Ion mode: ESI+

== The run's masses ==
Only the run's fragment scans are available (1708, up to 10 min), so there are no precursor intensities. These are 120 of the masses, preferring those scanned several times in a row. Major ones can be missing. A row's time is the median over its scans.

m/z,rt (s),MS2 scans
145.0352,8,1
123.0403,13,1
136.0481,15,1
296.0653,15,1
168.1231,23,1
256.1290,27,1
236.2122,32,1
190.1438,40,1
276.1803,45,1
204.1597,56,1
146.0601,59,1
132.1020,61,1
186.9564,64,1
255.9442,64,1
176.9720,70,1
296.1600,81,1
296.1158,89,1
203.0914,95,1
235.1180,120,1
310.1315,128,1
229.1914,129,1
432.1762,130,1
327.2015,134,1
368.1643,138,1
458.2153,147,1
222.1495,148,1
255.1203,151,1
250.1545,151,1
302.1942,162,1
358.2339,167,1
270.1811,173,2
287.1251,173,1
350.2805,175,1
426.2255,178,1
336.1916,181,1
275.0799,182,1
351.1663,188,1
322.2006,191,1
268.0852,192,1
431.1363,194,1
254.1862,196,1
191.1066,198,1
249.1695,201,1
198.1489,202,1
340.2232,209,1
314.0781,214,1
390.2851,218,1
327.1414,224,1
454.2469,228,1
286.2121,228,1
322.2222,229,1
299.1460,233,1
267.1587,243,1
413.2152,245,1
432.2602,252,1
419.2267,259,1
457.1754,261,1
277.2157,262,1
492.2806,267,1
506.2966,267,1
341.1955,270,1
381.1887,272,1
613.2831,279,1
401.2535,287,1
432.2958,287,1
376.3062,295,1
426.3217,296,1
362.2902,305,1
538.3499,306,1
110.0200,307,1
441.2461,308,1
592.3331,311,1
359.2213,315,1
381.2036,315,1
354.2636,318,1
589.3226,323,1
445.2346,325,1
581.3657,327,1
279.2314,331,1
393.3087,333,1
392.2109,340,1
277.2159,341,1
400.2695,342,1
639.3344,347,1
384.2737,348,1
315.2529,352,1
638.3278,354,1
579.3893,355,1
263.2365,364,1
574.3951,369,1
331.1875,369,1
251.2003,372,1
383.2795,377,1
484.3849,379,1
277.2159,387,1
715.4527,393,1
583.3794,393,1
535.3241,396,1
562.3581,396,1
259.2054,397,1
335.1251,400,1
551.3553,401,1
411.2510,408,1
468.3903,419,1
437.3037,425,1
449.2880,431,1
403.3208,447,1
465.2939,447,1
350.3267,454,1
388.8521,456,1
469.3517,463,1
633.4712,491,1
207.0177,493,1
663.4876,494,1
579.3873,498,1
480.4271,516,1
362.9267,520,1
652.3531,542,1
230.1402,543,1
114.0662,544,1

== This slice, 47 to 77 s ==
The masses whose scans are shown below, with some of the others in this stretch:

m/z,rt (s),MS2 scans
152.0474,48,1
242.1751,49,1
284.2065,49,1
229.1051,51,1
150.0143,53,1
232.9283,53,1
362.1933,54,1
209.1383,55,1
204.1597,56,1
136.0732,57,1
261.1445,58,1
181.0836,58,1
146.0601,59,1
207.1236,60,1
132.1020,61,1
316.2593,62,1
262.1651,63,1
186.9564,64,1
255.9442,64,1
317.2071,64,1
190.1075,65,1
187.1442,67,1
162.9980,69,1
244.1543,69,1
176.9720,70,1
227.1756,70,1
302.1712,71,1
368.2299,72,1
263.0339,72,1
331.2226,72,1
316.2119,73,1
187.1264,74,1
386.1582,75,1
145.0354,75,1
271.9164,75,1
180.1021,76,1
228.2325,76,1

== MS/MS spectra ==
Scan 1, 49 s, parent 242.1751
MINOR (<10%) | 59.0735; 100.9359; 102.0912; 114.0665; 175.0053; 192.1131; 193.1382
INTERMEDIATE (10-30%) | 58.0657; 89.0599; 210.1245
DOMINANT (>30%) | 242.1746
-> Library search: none. Candidate ion formulas, none certain: C13H24NO3+, score 0.66. The first would be C13H23NO3 as [M+H]+. If C13H24NO3+: assigned ions: 102.0912 C5H12NO+, 58.0657 C3H8N+.

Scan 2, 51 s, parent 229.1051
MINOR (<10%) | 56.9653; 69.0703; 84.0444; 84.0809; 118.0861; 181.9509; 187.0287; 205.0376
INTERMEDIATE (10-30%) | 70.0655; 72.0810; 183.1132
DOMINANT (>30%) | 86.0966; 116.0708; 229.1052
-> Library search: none. Formula: undetermined. Low-mass fragments fit 118.0861 C5H12NO2+, 86.0966 C5H12N+, 84.0444 C4H6NO+, 72.0810 C4H10N+, 70.0655 C4H8N+.

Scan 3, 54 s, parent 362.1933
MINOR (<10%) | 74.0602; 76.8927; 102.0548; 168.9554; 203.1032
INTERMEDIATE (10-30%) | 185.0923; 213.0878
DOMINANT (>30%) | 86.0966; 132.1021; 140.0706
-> Likely formula C15H27N3O7 ([M+H]+, ion C15H28N3O7+). Confidence 0.95.
Possible structures for C15H27N3O7 [M+H]+ (probability): Glu-Thr-Leu, CC(C)CC(NC(=O)C(NC(=O)C(N)CCC(=O)O)C(C)O)C(=O)O (0.07) | Glu-Thr-Ile, CCC(C)C(NC(=O)C(NC(=O)C(N)CCC(=O)O)C(C)O)C(=O)O (0.04) | none of these (0.89)
Peak formulas, by exact mass: m/z 213.0878 C9H13N2O4+ | m/z 203.1032 C8H15N2O4+ | m/z 185.0923 C8H13N2O3+ | m/z 140.0706 C7H10NO2+ | m/z 132.1021 C6H14NO2+ | m/z 102.0548 C4H8NO2+ | m/z 86.0966 C5H12N+ | m/z 74.0602 C3H8NO+

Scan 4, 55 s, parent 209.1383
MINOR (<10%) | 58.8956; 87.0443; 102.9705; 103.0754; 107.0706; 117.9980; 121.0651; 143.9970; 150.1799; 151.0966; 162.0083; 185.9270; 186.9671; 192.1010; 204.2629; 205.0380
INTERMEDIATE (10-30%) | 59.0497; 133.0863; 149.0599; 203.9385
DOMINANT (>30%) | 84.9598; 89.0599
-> Likely formula C9H20O5 ([M+H]+, ion C9H21O5+). Confidence 0.98. Likely class: Organooxygen compounds.
Possible structures for C9H20O5 [M+H]+ (probability): COCCOCCOCCOCCO (0.11) | 2-[2-[2-(2-hydroxyethoxy)ethoxy]ethoxy]propan-1-ol, CC(CO)OCCOCCOCCO (in silico) (0.07) | 3-[2-[2-(2-hydroxyethoxy)ethoxy]ethoxy]propan-1-ol, OCCCOCCOCCOCCO (in silico) (0.04) | none of these (0.78)
Peak formulas, by exact mass: m/z 151.0966 C6H15O4+ | m/z 133.0863 C6H13O3+ | m/z 121.0651 C8H9O+ | m/z 107.0706 C4H11O3+ | m/z 103.0754 C5H11O2+ | m/z 89.0599 C4H9O2+ | m/z 87.0443 C4H7O2+ | m/z 59.0497 C3H7O+

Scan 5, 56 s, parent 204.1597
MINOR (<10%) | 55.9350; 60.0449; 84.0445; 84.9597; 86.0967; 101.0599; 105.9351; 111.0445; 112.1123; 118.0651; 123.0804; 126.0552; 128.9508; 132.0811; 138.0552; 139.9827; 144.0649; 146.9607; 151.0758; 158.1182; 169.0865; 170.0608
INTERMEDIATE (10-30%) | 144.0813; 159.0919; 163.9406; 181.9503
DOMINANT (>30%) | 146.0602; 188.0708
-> Best ion formula, uncertain: C10H22NO3+. The call may need more than this one scan. Some main peaks are unassigned, so the spectrum may be mixed.

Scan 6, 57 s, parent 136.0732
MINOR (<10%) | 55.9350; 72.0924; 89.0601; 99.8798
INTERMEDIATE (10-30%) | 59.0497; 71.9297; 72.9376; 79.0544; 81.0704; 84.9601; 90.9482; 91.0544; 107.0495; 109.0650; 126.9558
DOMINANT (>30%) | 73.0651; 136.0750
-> Composition C6H11NNaO+; not identified further. Another ion of the same compound would help confirm this. Confidence 0.98.
Peak formulas, by exact mass: m/z 136.0750 precursor | m/z 81.0704 C6H9+ | m/z 79.0544 C6H7+ | m/z 73.0651 C4H9O+ | m/z 59.0497 C3H7O+

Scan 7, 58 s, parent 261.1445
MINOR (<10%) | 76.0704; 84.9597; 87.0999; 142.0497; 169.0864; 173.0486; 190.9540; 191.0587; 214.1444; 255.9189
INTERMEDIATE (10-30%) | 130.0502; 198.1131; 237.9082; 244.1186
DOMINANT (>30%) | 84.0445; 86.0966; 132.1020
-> gamma-Glutamylleucine, C11H20N2O5, [M+H]+, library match (level 2). SMILES C(CC(O)=NC(CC(C)C)C(=O)O)C(N)C(=O)O No standard was run, so an isomer is possible. Compound class: Organic acids and derivatives / Carboxylic acids and derivatives.
Peak formulas, by exact mass: m/z 244.1186 C11H18NO5+ | m/z 198.1131 C10H16NO3+ | m/z 169.0864 C9H13O3+ | m/z 142.0497 C6H8NO3+ | m/z 132.1020 C6H14NO2+ | m/z 130.0502 C5H8NO3+ | m/z 86.0966 C5H12N+ | m/z 84.0445 C4H6NO+

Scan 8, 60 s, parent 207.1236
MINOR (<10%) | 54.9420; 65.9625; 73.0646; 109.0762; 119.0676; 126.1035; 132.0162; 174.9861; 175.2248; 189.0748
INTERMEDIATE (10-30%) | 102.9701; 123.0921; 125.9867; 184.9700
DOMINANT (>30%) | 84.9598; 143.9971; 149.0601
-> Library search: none. Formula: undetermined. Low-mass fragments fit 123.0921 C7H11N2+, 109.0762 C6H9N2+.

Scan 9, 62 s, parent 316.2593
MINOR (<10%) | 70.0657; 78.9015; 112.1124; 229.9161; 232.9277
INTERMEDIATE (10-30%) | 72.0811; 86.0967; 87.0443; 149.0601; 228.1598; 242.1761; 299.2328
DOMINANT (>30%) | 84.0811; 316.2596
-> Best ion formula, uncertain: C16H34N3O3+. Confidence 0.75.
Peak formulas, by exact mass: m/z 316.2596 precursor | m/z 299.2328 C16H31N2O3+ | m/z 242.1761 C13H24NO3+ | m/z 228.1598 C12H22NO3+ | m/z 149.0601 C9H9O2+ | m/z 112.1124 C7H14N+ | m/z 87.0443 C4H7O2+ | m/z 86.0967 C5H12N+ | m/z 84.0811 C5H10N+ | m/z 72.0811 C4H10N+ | m/z 70.0657 C4H8N+

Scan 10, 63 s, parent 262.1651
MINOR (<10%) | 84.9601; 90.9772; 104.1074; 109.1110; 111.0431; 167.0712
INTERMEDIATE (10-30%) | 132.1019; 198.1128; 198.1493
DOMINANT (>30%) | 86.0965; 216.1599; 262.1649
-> Likely formula C12H23NO5 ([M+H]+, ion C12H24NO5+). Confidence 0.97. Likely class: Carboxylic acids and derivatives.
Possible structures for C12H23NO5 [M+H]+ (probability): CCC(C)C(NC(=O)C(O)C(C)(C)CO)C(=O)O (in silico) (0.15) | CC(C)CC(NC(=O)C(O)C(C)(C)CO)C(=O)O (0.13) | none of these (0.72)
Peak formulas, by exact mass: m/z 262.1649 precursor | m/z 216.1599 C11H22NO3+ | m/z 198.1493 C11H20NO2+ | m/z 198.1128 C10H16NO3+ | m/z 167.0712 C9H11O3+ | m/z 132.1019 C6H14NO2+ | m/z 104.1074 C5H14NO+ | m/z 86.0965 C5H12N+

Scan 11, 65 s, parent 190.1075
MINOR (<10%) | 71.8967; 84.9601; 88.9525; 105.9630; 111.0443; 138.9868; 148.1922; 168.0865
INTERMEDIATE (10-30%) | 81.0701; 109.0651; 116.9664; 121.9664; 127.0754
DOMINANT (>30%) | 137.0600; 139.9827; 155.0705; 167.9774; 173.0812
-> Likely formula C8H12O4 ([M+NH4]+, ion C8H16NO4+). Confidence 0.94.
Peak formulas, by exact mass: m/z 173.0812 C8H13O4+ | m/z 155.0705 C8H11O3+ | m/z 137.0600 C8H9O2+ | m/z 127.0754 C7H11O2+ | m/z 111.0443 C6H7O2+ | m/z 109.0651 C7H9O+ | m/z 81.0701 C6H9+

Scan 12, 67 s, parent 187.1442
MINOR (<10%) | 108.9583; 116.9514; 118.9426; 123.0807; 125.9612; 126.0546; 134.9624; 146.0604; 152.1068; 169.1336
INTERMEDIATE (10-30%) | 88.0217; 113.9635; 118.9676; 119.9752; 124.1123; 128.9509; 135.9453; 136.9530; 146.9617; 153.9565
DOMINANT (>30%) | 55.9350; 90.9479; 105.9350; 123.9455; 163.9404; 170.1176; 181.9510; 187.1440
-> Reads as inorganic or metal-containing ion. Confidence 0.80.

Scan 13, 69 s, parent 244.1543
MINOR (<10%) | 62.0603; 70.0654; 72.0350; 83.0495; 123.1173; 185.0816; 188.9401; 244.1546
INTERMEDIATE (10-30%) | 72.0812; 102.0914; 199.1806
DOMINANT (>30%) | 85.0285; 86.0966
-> Composition C12H22NO4+; not identified further. Confidence 1.00. Likely class: Fatty Acyls.
Peak formulas, by exact mass: m/z 244.1546 precursor | m/z 185.0816 C9H13O4+ | m/z 123.1173 C9H15+ | m/z 102.0914 C5H12NO+ | m/z 86.0966 C5H12N+ | m/z 85.0285 C4H5O2+ | m/z 83.0495 C5H7O+ | m/z 72.0812 C4H10N+ | m/z 70.0654 C4H8N+ | m/z 62.0603 C2H8NO+

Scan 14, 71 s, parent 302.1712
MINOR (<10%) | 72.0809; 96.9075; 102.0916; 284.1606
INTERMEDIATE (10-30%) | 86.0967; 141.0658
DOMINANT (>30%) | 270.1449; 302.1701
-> Best ion formula, uncertain: C13H24N3O5+. Confidence 0.54.
Possible structures for C13H23N3O5 [M+H]+ (probability): COCCN(CCOC)C(=O)C(=O)N1CCN(C=O)CC1 (0.11) | COCC(CCO)NC(=O)CCN1C(=O)NC(C)(C)C1=O (0.04) | CCN1CCN(C(=O)N(CCOC)CCOC)C(=O)C1=O (0.03) | none of these (0.82)
Peak formulas, by exact mass: m/z 302.1701 precursor | m/z 284.1606 C13H22N3O4+ | m/z 270.1449 C12H20N3O4+ | m/z 141.0658 C6H9N2O2+ | m/z 102.0916 C5H12NO+ | m/z 86.0967 C5H12N+ | m/z 72.0809 C4H10N+

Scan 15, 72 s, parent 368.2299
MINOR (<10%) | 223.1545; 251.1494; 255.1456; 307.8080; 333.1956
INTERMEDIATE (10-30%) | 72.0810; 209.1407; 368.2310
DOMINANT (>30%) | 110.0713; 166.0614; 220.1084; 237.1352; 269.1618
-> Tentatively CC(C)CC(NC(=O)C(Cc1cnc[nH]1)NC(=O)C(N)C(C)C)C(=O)O or a related isomer (C17H29N5O4, [M+H]+). Confidence 0.52. Likely class: Polypeptides.
Possible structures for C17H29N5O4 [M+H]+ (probability): CCC(C)C(NC(=O)C(Cc1cnc[nH]1)NC(=O)C(N)C(C)C)C(=O)O (0.12) | CC(C)CC(NC(=O)C(Cc1cnc[nH]1)NC(=O)C(N)C(C)C)C(=O)O (0.12) | none of these (0.76)
Peak formulas, by exact mass: m/z 368.2310 precursor | m/z 269.1618 C12H21N4O3+ | m/z 255.1456 C11H19N4O3+ | m/z 251.1494 C12H19N4O2+ | m/z 237.1352 C11H17N4O2+ | m/z 223.1545 C11H19N4O+ | m/z 220.1084 C11H14N3O2+ | m/z 209.1407 C10H17N4O+ | m/z 166.0614 C7H8N3O2+ | m/z 110.0713 C5H8N3+ | m/z 72.0810 C4H10N+

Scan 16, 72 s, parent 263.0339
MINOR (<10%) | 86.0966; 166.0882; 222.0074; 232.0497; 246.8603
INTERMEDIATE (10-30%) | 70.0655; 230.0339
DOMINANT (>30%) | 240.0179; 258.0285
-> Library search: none. Formula: undetermined. Low-mass fragments fit 70.0655 C4H8N+.

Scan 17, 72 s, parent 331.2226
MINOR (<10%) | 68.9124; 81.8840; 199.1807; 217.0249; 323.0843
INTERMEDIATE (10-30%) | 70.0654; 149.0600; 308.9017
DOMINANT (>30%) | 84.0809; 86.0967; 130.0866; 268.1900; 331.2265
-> Likely formula C16H30N2O5 ([M+H]+, ion C16H31N2O5+). Confidence 0.94. Likely class: Carboxylic acids and derivatives.
Possible structures for C16H30N2O5 [M+H]+ (probability): NC(CCCCNC(=O)CCCCCCCCC(=O)O)C(=O)O (in silico) (0.12) | NCCCCC(NC(=O)CCCCCCCCC(=O)O)C(=O)O (in silico) (0.07) | none of these (0.81)
Peak formulas, by exact mass: m/z 331.2265 precursor | m/z 268.1900 C15H26NO3+ | m/z 199.1807 C11H23N2O+ | m/z 149.0600 C9H9O2+ | m/z 130.0866 C6H12NO2+ | m/z 86.0967 C5H12N+ | m/z 84.0809 C5H10N+ | m/z 70.0654 C4H8N+

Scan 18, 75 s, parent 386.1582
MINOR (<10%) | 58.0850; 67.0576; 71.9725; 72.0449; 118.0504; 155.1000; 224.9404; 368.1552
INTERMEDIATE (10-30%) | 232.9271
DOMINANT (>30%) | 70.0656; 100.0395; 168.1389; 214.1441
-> Likely formula C14H28NO9P ([M+H]+, ion C14H29NO9P+). Confidence 0.76.
Possible structures for C14H28NO9P [M+H]+ (probability): CCCCCCCC(=O)NC(COP(=O)(O)OCC(O)CO)C(=O)O (in silico) (0.15) | none of these (0.85)
Peak formulas, by exact mass: m/z 214.1441 C11H20NO3+ | m/z 168.1389 C10H18NO+ | m/z 118.0504 C4H8NO3+ | m/z 100.0395 C4H6NO2+ | m/z 70.0656 C4H8N+

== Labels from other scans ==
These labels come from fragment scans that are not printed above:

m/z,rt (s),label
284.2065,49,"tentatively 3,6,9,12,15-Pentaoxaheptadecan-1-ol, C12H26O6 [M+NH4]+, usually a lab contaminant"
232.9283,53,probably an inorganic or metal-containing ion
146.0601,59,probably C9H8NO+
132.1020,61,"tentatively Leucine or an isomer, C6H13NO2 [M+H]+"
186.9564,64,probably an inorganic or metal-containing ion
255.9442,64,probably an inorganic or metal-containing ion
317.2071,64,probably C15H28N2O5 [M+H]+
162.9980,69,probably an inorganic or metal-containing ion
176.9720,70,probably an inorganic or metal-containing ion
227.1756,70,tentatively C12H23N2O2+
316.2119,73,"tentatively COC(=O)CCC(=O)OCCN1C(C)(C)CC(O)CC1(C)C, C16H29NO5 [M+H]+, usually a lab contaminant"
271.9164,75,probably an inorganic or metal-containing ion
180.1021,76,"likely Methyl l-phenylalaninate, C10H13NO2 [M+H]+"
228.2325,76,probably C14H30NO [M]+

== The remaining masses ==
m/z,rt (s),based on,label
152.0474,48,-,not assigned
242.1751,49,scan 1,not assigned
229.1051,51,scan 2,not assigned
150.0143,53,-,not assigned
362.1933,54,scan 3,probably C15H27N3O7 [M+H]+
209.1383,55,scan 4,probably C9H20O5 [M+H]+
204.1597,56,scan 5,tentatively C10H22NO3+ (the spectrum may be mixed)
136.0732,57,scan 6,probably C6H11NNaO+
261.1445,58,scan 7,"putatively gamma-Glutamylleucine or an isomer, C11H20N2O5 [M+H]+"
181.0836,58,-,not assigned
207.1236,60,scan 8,not assigned
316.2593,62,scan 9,tentatively C16H34N3O3+
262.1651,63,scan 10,probably C12H23NO5 [M+H]+
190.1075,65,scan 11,probably C8H12O4 [M+NH4]+
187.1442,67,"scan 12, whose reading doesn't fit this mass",not assigned
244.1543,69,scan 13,C12H22NO4+
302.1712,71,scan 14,tentatively C13H24N3O5+
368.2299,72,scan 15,"tentatively CC(C)CC(NC(=O)C(Cc1cnc[nH]1)NC(=O)C(N)C(C)C)C(=O)O or an isomer, C17H29N5O4 [M+H]+"
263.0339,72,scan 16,not assigned
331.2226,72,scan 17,probably C16H30N2O5 [M+H]+
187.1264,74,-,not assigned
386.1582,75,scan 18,probably C14H28NO9P [M+H]+
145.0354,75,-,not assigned